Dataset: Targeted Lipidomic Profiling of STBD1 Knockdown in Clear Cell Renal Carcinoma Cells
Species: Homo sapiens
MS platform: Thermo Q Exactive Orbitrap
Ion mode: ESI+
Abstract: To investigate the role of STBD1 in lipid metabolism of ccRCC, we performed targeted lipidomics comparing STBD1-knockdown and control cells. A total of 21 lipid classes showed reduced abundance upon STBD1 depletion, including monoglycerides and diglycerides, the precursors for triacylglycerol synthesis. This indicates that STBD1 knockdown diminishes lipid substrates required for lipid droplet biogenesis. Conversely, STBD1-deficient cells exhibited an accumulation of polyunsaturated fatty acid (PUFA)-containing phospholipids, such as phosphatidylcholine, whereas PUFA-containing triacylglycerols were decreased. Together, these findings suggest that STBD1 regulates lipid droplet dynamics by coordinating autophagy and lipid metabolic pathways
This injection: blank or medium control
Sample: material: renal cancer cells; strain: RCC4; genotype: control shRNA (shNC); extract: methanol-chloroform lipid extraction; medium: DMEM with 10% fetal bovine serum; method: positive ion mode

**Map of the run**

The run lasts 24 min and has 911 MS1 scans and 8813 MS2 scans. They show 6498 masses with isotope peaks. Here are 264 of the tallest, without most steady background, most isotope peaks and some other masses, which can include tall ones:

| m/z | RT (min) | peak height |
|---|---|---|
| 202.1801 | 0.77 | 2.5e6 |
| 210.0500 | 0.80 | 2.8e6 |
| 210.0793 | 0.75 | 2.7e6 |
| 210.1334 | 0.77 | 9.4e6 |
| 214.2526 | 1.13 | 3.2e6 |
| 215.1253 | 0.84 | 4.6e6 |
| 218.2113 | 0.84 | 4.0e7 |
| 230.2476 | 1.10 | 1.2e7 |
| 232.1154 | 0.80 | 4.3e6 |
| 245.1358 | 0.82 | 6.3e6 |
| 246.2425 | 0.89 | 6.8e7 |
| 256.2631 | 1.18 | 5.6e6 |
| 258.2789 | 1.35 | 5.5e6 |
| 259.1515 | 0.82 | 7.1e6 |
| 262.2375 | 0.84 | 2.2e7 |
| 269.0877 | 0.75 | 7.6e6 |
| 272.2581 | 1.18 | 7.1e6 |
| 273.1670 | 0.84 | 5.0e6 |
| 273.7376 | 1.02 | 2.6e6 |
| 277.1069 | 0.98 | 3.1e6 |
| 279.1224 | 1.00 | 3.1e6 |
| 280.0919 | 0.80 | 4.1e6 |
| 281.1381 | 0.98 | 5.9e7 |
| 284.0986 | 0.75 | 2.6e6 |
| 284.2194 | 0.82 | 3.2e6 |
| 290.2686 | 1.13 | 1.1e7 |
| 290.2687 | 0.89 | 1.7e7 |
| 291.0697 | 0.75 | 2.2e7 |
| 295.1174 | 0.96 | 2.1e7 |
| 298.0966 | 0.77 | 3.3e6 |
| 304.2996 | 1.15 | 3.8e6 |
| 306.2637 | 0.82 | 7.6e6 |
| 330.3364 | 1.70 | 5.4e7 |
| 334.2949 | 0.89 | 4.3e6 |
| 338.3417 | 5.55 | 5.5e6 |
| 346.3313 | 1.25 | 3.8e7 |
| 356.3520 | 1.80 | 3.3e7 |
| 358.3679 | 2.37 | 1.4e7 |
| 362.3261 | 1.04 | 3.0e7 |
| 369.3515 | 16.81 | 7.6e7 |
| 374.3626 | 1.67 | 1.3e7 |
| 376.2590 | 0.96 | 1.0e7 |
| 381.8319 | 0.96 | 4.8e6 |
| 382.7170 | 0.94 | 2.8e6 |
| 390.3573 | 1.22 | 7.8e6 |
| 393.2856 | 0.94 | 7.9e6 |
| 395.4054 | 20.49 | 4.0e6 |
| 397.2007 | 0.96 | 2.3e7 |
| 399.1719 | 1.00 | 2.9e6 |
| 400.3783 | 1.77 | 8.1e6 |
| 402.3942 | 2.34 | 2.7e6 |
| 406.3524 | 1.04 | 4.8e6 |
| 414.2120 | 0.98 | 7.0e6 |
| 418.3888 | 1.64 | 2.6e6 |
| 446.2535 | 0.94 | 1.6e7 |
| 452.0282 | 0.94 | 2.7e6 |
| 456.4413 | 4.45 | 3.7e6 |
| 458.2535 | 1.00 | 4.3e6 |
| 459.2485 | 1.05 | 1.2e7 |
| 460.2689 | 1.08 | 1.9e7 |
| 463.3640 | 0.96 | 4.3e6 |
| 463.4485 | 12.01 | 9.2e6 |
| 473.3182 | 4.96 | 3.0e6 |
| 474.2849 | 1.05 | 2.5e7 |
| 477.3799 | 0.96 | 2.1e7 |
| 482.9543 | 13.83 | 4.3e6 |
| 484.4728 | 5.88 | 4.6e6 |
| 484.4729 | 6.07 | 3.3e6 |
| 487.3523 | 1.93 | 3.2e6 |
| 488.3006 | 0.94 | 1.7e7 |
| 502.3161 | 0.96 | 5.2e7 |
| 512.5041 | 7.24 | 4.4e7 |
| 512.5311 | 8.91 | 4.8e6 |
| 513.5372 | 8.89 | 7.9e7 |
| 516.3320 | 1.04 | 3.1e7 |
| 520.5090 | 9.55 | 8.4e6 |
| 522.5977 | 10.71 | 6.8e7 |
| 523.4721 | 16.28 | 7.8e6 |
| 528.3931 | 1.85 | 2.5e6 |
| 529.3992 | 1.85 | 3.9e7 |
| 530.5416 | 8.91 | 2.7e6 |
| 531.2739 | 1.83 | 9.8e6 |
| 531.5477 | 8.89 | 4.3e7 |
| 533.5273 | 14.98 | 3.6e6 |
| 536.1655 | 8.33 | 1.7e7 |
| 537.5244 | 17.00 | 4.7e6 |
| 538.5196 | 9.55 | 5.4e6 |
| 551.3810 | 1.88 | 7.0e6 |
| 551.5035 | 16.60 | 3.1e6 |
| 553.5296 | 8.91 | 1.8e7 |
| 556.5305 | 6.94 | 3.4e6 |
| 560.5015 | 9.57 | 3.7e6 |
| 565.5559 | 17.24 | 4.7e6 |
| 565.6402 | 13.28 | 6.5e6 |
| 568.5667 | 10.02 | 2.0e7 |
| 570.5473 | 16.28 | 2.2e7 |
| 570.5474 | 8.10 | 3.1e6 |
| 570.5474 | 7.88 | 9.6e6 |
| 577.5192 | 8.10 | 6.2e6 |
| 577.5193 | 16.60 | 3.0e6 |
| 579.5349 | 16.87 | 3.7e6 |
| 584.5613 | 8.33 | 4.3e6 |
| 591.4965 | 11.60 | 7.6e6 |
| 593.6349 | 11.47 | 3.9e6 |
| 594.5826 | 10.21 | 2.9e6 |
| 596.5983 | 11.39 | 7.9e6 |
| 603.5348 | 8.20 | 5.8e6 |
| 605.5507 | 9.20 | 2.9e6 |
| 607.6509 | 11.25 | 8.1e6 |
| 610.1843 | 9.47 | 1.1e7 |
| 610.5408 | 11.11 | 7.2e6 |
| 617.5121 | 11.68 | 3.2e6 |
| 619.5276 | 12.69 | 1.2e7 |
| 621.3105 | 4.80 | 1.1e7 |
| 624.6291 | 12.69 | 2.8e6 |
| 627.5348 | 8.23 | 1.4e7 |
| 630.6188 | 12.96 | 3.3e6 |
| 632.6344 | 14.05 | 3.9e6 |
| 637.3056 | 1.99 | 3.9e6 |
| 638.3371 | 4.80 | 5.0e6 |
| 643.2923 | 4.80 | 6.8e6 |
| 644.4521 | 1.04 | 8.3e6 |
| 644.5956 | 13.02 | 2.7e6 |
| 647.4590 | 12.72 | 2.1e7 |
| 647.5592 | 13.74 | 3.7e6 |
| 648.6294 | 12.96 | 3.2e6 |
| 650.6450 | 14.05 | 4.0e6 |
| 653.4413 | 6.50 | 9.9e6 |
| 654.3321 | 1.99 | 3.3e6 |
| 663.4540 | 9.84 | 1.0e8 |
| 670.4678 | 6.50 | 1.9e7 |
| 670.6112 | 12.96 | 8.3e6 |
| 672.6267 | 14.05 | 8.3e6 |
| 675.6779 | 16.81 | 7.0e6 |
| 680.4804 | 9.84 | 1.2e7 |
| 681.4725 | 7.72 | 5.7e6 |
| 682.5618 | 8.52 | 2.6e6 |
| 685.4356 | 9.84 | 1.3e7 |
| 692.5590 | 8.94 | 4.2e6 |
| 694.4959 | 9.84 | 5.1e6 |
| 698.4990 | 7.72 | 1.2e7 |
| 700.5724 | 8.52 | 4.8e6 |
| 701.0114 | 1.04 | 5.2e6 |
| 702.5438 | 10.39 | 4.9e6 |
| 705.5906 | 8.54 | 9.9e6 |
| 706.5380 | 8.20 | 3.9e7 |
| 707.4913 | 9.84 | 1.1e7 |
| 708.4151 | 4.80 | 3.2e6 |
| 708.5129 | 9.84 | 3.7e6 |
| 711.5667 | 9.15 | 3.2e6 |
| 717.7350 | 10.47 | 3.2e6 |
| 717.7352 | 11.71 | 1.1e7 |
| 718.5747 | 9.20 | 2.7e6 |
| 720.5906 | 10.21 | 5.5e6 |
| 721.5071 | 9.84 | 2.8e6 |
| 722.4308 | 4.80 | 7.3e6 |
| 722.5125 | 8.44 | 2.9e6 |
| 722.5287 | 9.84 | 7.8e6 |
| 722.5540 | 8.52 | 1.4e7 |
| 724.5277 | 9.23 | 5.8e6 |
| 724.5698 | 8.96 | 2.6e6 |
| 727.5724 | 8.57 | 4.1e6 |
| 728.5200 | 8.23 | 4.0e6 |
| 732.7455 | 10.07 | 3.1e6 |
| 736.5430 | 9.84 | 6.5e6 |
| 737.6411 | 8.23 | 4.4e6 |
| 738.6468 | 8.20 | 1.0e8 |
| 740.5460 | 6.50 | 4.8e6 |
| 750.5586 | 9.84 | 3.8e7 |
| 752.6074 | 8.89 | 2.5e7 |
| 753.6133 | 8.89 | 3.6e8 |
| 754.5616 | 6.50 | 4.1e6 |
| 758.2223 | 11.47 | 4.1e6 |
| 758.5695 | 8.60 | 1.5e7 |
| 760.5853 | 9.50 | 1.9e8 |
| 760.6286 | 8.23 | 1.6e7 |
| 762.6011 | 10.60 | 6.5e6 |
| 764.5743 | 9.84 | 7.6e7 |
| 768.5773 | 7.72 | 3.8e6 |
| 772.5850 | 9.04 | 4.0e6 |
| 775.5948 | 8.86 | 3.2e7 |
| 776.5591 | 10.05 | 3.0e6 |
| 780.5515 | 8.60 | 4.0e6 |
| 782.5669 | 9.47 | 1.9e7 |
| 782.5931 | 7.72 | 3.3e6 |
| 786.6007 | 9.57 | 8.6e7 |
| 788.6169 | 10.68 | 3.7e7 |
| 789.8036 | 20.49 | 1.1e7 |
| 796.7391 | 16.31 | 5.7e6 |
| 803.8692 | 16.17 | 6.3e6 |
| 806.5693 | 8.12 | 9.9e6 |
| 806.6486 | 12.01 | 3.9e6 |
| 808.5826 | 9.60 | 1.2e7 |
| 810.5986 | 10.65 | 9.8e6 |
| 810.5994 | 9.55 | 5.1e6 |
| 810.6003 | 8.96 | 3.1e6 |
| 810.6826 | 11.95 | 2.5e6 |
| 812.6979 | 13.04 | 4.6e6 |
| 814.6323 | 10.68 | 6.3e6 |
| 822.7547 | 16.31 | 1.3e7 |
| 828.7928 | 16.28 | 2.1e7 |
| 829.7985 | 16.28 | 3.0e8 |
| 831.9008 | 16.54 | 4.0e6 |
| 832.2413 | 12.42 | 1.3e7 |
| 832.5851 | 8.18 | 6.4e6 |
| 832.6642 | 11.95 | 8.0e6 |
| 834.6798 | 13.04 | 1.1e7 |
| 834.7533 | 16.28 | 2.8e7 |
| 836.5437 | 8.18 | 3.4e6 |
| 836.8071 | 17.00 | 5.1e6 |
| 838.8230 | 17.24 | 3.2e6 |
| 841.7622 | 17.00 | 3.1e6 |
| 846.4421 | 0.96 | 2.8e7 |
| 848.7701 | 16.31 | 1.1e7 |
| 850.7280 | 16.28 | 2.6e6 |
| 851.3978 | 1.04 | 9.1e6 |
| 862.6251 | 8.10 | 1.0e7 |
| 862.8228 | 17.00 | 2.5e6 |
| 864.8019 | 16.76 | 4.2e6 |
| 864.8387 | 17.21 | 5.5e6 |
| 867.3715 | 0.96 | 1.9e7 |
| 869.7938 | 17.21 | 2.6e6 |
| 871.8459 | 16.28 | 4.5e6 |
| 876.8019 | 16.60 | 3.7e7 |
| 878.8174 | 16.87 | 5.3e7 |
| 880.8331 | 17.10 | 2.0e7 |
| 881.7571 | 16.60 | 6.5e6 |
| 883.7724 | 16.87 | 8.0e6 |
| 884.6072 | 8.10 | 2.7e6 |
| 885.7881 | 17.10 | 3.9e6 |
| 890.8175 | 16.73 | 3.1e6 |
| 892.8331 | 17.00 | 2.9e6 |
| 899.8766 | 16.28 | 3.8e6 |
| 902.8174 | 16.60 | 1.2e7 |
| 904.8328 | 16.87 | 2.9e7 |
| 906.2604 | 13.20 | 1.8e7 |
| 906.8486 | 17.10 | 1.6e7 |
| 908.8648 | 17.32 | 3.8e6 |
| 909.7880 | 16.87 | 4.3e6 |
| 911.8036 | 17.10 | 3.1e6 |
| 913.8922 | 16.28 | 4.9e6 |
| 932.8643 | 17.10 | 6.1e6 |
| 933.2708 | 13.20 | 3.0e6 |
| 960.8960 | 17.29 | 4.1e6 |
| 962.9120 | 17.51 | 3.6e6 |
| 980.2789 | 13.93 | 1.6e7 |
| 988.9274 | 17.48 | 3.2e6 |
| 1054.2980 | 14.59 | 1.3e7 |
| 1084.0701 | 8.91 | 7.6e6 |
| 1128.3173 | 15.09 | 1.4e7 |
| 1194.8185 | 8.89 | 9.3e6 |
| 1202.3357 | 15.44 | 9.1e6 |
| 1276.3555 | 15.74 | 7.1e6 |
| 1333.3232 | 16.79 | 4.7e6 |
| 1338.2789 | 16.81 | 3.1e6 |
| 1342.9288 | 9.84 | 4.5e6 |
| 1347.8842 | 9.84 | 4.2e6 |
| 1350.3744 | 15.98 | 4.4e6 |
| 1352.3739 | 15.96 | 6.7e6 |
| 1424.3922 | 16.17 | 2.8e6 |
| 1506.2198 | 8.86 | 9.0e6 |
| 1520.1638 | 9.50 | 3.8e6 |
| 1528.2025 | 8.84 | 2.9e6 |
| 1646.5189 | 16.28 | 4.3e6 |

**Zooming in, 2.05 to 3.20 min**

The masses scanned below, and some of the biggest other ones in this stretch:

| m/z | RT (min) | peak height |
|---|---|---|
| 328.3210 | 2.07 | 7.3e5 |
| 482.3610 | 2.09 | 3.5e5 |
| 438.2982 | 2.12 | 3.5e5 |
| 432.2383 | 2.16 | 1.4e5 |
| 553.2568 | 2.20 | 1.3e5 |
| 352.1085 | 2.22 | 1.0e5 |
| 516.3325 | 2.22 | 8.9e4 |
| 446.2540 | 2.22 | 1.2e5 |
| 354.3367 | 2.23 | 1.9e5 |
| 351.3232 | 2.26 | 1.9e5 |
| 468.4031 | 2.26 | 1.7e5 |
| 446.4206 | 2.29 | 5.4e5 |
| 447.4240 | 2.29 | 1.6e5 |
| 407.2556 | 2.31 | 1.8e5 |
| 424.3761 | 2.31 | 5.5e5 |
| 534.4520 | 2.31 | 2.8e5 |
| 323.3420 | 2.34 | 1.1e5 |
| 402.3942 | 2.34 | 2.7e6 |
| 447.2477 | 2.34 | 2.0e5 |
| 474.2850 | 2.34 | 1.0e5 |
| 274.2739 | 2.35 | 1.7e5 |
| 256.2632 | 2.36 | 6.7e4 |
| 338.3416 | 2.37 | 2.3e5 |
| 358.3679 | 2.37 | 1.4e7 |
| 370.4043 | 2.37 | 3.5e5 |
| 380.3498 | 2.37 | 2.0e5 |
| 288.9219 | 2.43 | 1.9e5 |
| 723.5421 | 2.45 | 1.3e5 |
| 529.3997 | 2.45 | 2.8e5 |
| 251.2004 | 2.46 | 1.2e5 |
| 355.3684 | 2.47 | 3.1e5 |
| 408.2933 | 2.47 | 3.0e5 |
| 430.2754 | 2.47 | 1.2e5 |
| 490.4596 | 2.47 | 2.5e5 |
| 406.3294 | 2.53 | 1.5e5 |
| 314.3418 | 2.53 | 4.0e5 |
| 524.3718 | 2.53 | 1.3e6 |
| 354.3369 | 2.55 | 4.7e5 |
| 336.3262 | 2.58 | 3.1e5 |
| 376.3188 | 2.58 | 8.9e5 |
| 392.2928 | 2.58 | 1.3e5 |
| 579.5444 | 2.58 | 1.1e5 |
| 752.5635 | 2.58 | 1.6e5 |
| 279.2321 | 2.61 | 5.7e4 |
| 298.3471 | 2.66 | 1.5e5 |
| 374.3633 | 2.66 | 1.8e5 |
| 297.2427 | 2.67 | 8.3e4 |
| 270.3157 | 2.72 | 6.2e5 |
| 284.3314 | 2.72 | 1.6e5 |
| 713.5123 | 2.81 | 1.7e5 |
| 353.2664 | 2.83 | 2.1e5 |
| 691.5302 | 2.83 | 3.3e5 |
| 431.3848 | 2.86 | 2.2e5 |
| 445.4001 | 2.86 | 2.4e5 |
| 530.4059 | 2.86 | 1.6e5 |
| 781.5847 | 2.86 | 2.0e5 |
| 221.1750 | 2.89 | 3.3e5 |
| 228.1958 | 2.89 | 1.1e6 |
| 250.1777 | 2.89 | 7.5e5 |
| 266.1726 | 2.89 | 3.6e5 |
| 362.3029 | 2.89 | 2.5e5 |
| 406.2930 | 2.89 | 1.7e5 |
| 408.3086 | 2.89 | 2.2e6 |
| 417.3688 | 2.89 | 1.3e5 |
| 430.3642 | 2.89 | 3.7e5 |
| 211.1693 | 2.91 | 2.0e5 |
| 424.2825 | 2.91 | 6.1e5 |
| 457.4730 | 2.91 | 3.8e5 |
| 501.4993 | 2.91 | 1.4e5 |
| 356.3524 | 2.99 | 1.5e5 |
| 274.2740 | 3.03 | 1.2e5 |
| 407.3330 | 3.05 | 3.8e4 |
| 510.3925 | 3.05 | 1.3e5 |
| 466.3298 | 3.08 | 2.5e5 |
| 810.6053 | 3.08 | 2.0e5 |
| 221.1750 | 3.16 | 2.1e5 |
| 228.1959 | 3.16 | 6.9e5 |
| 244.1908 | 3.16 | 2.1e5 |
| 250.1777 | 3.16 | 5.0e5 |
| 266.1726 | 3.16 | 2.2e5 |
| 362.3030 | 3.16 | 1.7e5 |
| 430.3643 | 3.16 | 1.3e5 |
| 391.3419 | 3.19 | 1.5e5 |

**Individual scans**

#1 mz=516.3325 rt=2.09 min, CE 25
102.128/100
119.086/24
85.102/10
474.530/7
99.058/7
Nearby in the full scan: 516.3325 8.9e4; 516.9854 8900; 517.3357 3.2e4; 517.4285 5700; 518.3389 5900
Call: Tentative formulas, best first: C30H46NO6+, score 0.80. Assuming C30H46NO6+: assigned product ions: 119.086 C9H11+, 102.128 C6H16N+, 85.102 C6H13+. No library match.

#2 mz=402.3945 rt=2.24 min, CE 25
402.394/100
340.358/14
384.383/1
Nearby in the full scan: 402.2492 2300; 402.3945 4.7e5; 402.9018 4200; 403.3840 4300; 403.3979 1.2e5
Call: Ion formula C24H52NO3+; adduct and structure open. A better scan would help confirm this.

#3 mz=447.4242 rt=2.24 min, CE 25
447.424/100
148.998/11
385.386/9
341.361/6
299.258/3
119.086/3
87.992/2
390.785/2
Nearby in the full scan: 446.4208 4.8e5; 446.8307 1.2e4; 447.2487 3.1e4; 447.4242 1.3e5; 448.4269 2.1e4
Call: Ion formula C26H56NO4+; adduct and structure open. What was isolated is the M+1 isotope of that ion.

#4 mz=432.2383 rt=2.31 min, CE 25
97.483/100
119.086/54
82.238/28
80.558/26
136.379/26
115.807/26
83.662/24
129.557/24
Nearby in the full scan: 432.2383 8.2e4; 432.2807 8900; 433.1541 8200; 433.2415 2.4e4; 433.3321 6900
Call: Ion formula C24H34NO6+; adduct and structure open. Another ion of the same compound would help confirm this. Some main peaks are unassigned, so the spectrum may be mixed.

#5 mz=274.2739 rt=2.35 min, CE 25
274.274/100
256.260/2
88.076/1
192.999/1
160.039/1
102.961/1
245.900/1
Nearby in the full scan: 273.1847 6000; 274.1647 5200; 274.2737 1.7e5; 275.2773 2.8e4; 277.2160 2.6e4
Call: Ion formula probably C16H36NO2+.

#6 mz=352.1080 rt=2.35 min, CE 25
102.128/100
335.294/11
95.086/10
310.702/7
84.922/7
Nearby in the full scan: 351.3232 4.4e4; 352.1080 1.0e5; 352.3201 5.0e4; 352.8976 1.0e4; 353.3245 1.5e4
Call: Fragments with one fitting formula: 102.128 C6H16N+, 95.086 C7H11+. Formula: undetermined. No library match.

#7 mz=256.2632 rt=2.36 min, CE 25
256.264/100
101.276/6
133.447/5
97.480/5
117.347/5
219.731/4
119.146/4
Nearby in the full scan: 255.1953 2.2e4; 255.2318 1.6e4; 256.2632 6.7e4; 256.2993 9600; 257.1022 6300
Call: Ion formula probably C16H34NO+. Another ion of the same compound would help confirm this.

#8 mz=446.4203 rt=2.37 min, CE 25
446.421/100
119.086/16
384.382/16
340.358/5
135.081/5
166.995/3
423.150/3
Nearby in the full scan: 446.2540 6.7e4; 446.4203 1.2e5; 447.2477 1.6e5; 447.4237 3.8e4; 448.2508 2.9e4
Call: Ion formula C26H56NO4+; adduct and structure open.

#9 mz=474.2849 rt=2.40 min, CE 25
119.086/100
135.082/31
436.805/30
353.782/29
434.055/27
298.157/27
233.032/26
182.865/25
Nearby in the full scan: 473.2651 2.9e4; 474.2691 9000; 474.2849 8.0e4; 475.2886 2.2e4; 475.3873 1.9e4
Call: Ion formula probably C27H40NO6+. A better scan would help confirm this. Estimated probability 0.86.
Annotated peaks:
- 119.086 = C9H11+
- 135.082 = C9H11O+
- 233.032 = C11H7NO5+•

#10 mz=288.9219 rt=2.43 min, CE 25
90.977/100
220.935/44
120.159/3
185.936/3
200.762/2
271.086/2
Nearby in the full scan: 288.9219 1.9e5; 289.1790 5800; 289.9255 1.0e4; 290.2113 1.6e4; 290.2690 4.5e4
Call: Reads as inorganic or metal-containing ion. Estimated probability 0.65.

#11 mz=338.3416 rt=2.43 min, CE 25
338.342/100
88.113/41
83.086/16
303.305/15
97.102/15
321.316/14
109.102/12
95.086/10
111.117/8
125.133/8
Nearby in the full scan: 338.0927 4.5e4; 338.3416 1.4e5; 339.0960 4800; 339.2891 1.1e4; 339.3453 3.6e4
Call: Likely the lipid FA 22:1 amide (C22H43NO, [M+H]+). Estimated probability 0.81.
Annotated peaks:
- 83.086 = C6H11+
- 88.113 = C5H14N+
- 95.086 = C7H11+
- 97.102 = C7H13+
- 109.102 = C8H13+
- 111.117 = C8H15+
- 125.133 = C9H17+
- 321.316 = C22H41O+ loss of NH3
- 338.342 = C22H44NO+ (precursor)

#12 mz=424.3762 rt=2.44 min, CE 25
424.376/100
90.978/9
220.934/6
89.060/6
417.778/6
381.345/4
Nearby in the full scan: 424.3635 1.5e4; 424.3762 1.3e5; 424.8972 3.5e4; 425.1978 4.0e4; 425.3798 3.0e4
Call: Ion formula C24H51NNaO3+; adduct and structure open. Another ion of the same compound would help confirm this.

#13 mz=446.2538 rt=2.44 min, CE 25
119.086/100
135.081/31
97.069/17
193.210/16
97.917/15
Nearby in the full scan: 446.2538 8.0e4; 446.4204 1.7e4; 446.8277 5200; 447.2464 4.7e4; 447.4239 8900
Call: Fragments with one fitting formula: 119.086 C9H11+. Tentative formulas, best first: C25H36NO6+, score 0.42. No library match.

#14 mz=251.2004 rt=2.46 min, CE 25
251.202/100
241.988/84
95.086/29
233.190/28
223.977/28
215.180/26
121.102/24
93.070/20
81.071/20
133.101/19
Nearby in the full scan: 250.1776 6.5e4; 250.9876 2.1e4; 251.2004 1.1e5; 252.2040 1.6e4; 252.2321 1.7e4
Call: Ion formula C16H27O2+; adduct and structure open. Estimated probability 0.91.
Annotated peaks:
- 81.071 = C6H9+
- 93.070 = C7H9+
- 95.086 = C7H11+
- 121.102 = C9H13+
- 133.101 = C10H13+
- 215.180 = C16H23+ loss of 2 H2O
- 233.190 = C16H25O+ loss of H2O
- 251.202 = C16H27O2+ (precursor)

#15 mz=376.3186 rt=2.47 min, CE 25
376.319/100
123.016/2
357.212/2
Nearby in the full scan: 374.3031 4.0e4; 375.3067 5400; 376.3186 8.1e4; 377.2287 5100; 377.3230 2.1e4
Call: Ion formula C22H43NNaO2+; adduct and structure open. Another ion of the same compound would help confirm this.

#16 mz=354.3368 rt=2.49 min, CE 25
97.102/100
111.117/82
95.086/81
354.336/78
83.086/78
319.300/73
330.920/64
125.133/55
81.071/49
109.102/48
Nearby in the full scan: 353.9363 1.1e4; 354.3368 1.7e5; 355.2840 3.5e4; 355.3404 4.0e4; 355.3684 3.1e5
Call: Elutes with scan 15, and together they fit one molecule, C22H43NO2, as [M+Na]+ there and [M+H]+ here. Without that clue: Neutral losses: H2O + NH3 to 319.300. Tentative formulas, best first: C22H44NO2+, score 0.95. The first would be C22H43NO2 as [M+H]+. Assuming C22H44NO2+: fragments: 319.300 C22H39O+, 125.133 C9H17+, 111.117 C8H15+, 109.102 C8H13+, 97.102 C7H13+, 95.086 C7H11+, 83.086 C6H11+, 81.071 C6H9+. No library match.

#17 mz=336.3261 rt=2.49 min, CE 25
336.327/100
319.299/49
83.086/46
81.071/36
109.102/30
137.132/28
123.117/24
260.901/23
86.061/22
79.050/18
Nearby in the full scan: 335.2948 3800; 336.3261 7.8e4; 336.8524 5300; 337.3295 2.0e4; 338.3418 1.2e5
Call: Ion formula probably C22H42NO+. Estimated probability 0.71.
Annotated peaks:
- 81.071 = C6H9+
- 83.086 = C6H11+
- 86.061 = C4H8NO+
- 109.102 = C8H13+
- 123.117 = C9H15+
- 336.327 = C22H42NO+ (precursor)

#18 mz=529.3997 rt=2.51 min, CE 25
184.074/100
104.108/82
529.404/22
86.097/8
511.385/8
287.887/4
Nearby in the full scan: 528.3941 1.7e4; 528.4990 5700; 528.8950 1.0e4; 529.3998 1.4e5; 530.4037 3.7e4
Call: Tentative formulas, best first: C32H53N2O4+, score 0.64. Assuming C32H53N2O4+: assigned product ions: 104.108 C5H14NO+, 86.097 C5H12N+. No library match.

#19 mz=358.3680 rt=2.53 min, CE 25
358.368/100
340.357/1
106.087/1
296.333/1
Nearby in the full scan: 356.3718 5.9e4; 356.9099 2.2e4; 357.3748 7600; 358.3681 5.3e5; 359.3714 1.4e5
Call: Ion formula C22H48NO2+; adduct and structure open. Estimated probability 1.00.
Candidates, with the chance of each:
- behenic-acid, CCCCCCCCCCCCCCCCCCCCCC(=O)O as [M+NH4]+, p=27%
- 3-[methyl(octadecyl)amino]propane-1,2-diol, CCCCCCCCCCCCCCCCCCN(C)CC(O)CO as [M+H]+, p=3%
- something else, p=70%
Annotated peaks:
- 106.087 = C4H12NO2+
- 296.333 = C20H42N+ loss of C2H6O2
- 358.368 = C22H48NO2+ (precursor)

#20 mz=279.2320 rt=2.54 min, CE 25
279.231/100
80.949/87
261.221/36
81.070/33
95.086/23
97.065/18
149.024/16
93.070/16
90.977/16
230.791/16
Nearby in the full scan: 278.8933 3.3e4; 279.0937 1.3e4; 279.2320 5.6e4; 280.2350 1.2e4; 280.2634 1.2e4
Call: Fragments with one fitting formula: 97.065 C6H9O+, 95.086 C7H11+, 93.070 C7H9+, 81.070 C6H9+. Formula: undetermined. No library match. The spectrum may be mixed.

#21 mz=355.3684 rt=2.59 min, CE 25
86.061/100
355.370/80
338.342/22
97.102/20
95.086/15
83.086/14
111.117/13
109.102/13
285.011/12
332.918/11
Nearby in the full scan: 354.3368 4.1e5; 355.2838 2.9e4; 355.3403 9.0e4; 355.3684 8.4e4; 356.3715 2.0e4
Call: Ion C22H47N2O+, likely [M+H]+ of C22H46N2O; structure open. Estimated probability 0.71. The spectrum may be mixed.
Candidates for C22H46N2O [M+H]+, with the chance of each:
- CCCCCCCCCCCCCCCCCCNCCCC(N)=O (in silico), p=19%
- 4-amino-N-octadecylbutanamide, CCCCCCCCCCCCCCCCCCNC(=O)CCCN, p=13%
- something else, p=68%
Annotated peaks:
- 83.086 = C6H11+
- 86.061 = C4H8NO+
- 95.086 = C7H11+
- 97.102 = C7H13+
- 109.102 = C8H13+
- 111.117 = C8H15+
- 355.370 = C22H47N2O+ (precursor)

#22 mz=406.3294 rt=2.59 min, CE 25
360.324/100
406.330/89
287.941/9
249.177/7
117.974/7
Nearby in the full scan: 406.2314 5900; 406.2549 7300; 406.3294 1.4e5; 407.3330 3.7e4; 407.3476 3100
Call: Ion formula probably C23H45NNaO3+.

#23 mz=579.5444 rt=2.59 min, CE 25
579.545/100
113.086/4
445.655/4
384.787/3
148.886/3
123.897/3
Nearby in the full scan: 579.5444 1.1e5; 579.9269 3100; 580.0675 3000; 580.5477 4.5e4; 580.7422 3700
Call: Reads as inorganic or metal-containing ion. Estimated probability 0.65.

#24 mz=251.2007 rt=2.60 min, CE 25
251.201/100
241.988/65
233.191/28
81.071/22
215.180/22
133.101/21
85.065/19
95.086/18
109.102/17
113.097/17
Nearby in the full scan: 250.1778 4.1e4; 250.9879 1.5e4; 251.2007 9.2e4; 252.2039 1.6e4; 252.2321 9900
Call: Ion formula C16H27O2+; adduct and structure open. Estimated probability 0.91.
Annotated peaks:
- 81.071 = C6H9+
- 85.065 = C5H9O+
- 95.086 = C7H11+
- 109.102 = C8H13+
- 113.097 = C7H13O+
- 133.101 = C10H13+
- 215.180 = C16H23+ loss of 2 H2O
- 233.191 = C16H25O+ loss of H2O
- 251.201 = C16H27O2+ (precursor)

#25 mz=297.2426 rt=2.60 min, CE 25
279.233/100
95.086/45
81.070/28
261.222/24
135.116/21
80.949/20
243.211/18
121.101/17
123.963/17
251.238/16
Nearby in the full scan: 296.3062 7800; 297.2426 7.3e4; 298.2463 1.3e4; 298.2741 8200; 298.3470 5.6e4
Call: Ion formula C18H33O3+; adduct and structure open. Estimated probability 1.00.
Annotated peaks:
- 81.070 = C6H9+
- 95.086 = C7H11+
- 121.101 = C9H13+
- 251.238 = C17H31O+ loss of CH2O2
- 261.222 = C18H29O+ loss of 2 H2O
- 279.233 = C18H31O2+ loss of H2O

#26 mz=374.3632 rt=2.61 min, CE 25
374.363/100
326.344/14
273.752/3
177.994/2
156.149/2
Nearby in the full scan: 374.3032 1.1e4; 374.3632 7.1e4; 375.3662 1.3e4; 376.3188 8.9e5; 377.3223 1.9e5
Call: Ion formula probably C22H48NO3+. Estimated probability 0.81.
Candidates, with the chance of each:
- 10-hydroxydocosanoic acid, CCCCCCCCCCCCC(O)CCCCCCCCC(=O)O as [M+NH4]+, p=12%
- hydroxy-bis(2-hydroxyethyl)-octadecylazanium, CCCCCCCCCCCCCCCCCC[N+](O)(CCO)CCO as [M]+, p=4%
- something else, p=84%
Annotated peaks:
- 326.344 = C21H44NO+ loss of CH4O2
- 374.363 = C22H48NO3+ (precursor)

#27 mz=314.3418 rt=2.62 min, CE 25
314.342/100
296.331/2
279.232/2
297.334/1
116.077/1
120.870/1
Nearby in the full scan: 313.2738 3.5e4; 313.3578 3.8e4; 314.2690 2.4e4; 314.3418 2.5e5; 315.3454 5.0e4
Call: Ion formula C20H44NO+; adduct and structure open. A better scan would help confirm this.

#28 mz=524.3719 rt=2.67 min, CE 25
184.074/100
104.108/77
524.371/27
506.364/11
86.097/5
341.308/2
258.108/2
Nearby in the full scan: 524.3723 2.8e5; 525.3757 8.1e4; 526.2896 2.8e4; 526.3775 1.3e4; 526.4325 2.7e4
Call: [M+H]+ of LPC 18:0, C26H54NO7P (rule-based lipid annotation).
Annotated peaks:
- 86.097 = C5H12N+
- 104.108 = C5H14NO+
- 184.074 = C5H15NO4P+
- 506.364 = C26H53NO6P+ loss of H2O
- 524.371 = C26H55NO7P+ (precursor)

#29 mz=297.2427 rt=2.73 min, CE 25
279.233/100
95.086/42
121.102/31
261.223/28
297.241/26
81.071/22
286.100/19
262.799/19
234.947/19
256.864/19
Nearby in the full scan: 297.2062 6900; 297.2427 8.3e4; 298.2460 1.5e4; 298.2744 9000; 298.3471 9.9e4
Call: Ion formula C18H33O3+; adduct and structure open. Estimated probability 1.00.
Annotated peaks:
- 81.071 = C6H9+
- 95.086 = C7H11+
- 121.102 = C9H13+
- 261.223 = C18H29O+ loss of 2 H2O
- 279.233 = C18H31O2+ loss of H2O
- 297.241 = C18H33O3+ (precursor)

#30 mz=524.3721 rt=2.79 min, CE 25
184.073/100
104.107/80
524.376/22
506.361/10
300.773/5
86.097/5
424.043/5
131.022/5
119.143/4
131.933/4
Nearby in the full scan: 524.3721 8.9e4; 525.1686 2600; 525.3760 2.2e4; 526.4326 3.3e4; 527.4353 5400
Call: lysophosphatidylcholine; LPC 18:0; C26H54NO7P; [M+H]+. Branching and the place of the chain on the backbone are not determined.
Annotated peaks:
- 86.097 = C5H12N+
- 104.107 = C5H14NO+
- 184.073 = C5H15NO4P+
- 524.376 = C26H55NO7P+ (precursor)

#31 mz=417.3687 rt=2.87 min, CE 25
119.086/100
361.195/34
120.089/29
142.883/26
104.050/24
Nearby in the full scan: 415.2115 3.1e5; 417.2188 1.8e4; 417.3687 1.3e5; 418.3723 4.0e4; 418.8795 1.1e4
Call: Fragments with one fitting formula: 119.086 C9H11+, 104.050 C7H6N+. Formula: undetermined. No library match.

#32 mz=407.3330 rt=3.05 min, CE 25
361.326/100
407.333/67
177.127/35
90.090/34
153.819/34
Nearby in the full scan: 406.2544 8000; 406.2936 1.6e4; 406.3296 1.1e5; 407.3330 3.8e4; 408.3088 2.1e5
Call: Ion formula probably C23H45NNaO3+. What was isolated is the M+1 isotope of that ion.

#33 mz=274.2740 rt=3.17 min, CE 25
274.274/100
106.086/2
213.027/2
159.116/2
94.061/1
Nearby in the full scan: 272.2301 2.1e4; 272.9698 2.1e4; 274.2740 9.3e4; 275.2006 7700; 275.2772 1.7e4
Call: Ion formula C16H36NO2+; adduct and structure open.

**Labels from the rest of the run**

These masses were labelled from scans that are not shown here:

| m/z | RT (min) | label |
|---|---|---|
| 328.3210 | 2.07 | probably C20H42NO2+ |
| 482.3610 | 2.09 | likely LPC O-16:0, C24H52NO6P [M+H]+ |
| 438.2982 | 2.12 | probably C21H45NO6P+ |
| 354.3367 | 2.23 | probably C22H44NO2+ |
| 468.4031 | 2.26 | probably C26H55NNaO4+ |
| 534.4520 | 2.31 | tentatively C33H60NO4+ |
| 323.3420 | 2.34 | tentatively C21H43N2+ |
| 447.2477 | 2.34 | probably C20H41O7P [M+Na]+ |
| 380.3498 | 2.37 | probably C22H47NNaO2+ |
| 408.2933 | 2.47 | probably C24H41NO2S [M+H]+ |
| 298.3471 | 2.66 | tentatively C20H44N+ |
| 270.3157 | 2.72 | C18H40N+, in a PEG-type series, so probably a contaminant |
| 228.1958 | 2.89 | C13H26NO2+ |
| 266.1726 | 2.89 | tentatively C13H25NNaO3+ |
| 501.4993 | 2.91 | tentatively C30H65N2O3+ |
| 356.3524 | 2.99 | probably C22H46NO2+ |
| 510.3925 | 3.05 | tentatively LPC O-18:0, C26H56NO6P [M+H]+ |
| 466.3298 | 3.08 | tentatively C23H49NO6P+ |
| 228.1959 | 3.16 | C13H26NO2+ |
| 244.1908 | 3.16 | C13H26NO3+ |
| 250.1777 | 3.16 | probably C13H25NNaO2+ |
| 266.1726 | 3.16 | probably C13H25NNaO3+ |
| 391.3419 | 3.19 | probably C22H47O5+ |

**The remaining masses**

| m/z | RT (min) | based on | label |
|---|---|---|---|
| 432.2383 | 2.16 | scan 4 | probably C24H34NO6+ (the spectrum may be mixed) |
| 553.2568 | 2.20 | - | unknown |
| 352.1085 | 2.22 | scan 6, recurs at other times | unknown (perhaps background, or a peak's tail) |
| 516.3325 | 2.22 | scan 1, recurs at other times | unknown (perhaps background, or a peak's tail) |
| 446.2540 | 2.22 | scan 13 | unknown |
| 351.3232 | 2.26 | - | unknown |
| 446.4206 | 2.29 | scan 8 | probably C26H56NO4+, in a PEG-type series, so probably a contaminant |
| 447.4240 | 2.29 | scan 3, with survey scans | probably an isotope peak of 446.4206 |
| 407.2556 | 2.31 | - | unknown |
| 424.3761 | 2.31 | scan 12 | probably C24H51NNaO3+ |
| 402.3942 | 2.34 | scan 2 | probably C24H52NO3+, in a PEG-type series, so probably a contaminant |
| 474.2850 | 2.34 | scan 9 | tentatively C27H40NO6+ |
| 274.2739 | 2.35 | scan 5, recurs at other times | tentatively C16H36NO2+ (perhaps background, or a peak's tail) |
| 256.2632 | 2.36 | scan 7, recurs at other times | tentatively C16H34NO+ (perhaps background, or a peak's tail) |
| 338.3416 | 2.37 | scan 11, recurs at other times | likely FA 22:1 amide, C22H43NO [M+H]+, usually a lab contaminant (perhaps background, or a peak's tail) |
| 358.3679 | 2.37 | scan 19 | C22H48NO2+, in a PEG-type series, so probably a contaminant |
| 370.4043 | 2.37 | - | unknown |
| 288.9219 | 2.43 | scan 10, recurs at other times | probably an inorganic or metal-containing ion (perhaps background, or a peak's tail) |
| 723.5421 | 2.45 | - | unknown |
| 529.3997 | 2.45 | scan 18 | unknown |
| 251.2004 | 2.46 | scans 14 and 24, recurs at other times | C16H27O2+ (perhaps background, or a peak's tail) |
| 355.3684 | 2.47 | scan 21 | probably C22H46N2O [M+H]+ (the spectrum may be mixed) |
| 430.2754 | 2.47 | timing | probably [M+Na]+ of the molecule that gives 408.2933 (C24H41NO2S) |
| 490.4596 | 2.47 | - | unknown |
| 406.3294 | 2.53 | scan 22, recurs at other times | tentatively C23H45NNaO3+ (perhaps background, or a peak's tail) |
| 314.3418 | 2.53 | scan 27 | probably C20H44NO+, in a PEG-type series, so probably a contaminant |
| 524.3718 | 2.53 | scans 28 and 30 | LPC 18:0, C26H54NO7P [M+H]+ |
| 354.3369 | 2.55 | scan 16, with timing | probably [M+H]+ of the molecule that gives 376.3188 (C22H43NO2) |
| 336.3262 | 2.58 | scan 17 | tentatively C22H42NO+ |
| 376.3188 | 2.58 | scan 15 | probably C22H43NNaO2+, which with 354.3369 and 392.2928 fits [M+Na]+ of C22H43NO2 |
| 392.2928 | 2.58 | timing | probably [M+K]+ of the molecule that gives 376.3188 (C22H43NO2) |
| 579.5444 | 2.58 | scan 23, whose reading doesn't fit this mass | unknown |
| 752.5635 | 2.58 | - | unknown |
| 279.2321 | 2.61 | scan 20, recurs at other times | unknown (perhaps background, or a peak's tail) |
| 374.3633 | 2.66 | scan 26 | tentatively C22H48NO3+ |
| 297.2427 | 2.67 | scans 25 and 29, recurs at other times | C18H33O3+ (perhaps background, or a peak's tail) |
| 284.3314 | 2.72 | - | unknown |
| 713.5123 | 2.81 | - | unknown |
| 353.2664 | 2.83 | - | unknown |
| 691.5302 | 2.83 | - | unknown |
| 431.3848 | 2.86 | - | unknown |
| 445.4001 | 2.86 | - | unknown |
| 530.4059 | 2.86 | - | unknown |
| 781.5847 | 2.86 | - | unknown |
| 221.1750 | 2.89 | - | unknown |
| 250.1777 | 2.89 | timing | probably [M+Na]+ of the molecule that gives 228.1958 (C13H25NO2) |
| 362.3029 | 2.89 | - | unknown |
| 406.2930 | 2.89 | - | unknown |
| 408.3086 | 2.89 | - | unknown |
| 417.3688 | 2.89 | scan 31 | unknown |
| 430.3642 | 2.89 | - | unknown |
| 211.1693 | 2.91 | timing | probably [M+H-NH3]+ of the molecule that gives 228.1958 (C13H25NO2) |
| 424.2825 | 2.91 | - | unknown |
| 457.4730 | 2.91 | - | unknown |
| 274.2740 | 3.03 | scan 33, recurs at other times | probably C16H36NO2+ (perhaps background, or a peak's tail) |
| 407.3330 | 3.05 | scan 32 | perhaps an isotope peak of C23H45NNaO3+ |
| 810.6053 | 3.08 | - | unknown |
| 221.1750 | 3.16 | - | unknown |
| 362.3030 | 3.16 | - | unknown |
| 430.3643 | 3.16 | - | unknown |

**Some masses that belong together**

- At 2.47 min, 2 masses probably come from one molecule, C24H41NO2S: 408.2933 [M+H]+ and 430.2754 [M+Na]+.
- At 2.58 min, 3 masses probably come from one molecule, C22H43NO2: 376.3188 [M+Na]+, 354.3369 [M+H]+ and 392.2928 [M+K]+.
- At 2.89 min, 3 masses probably come from one molecule, C13H25NO2: 228.1958 [M+H]+, 250.1777 [M+Na]+ and 211.1693 [M+H-NH3]+.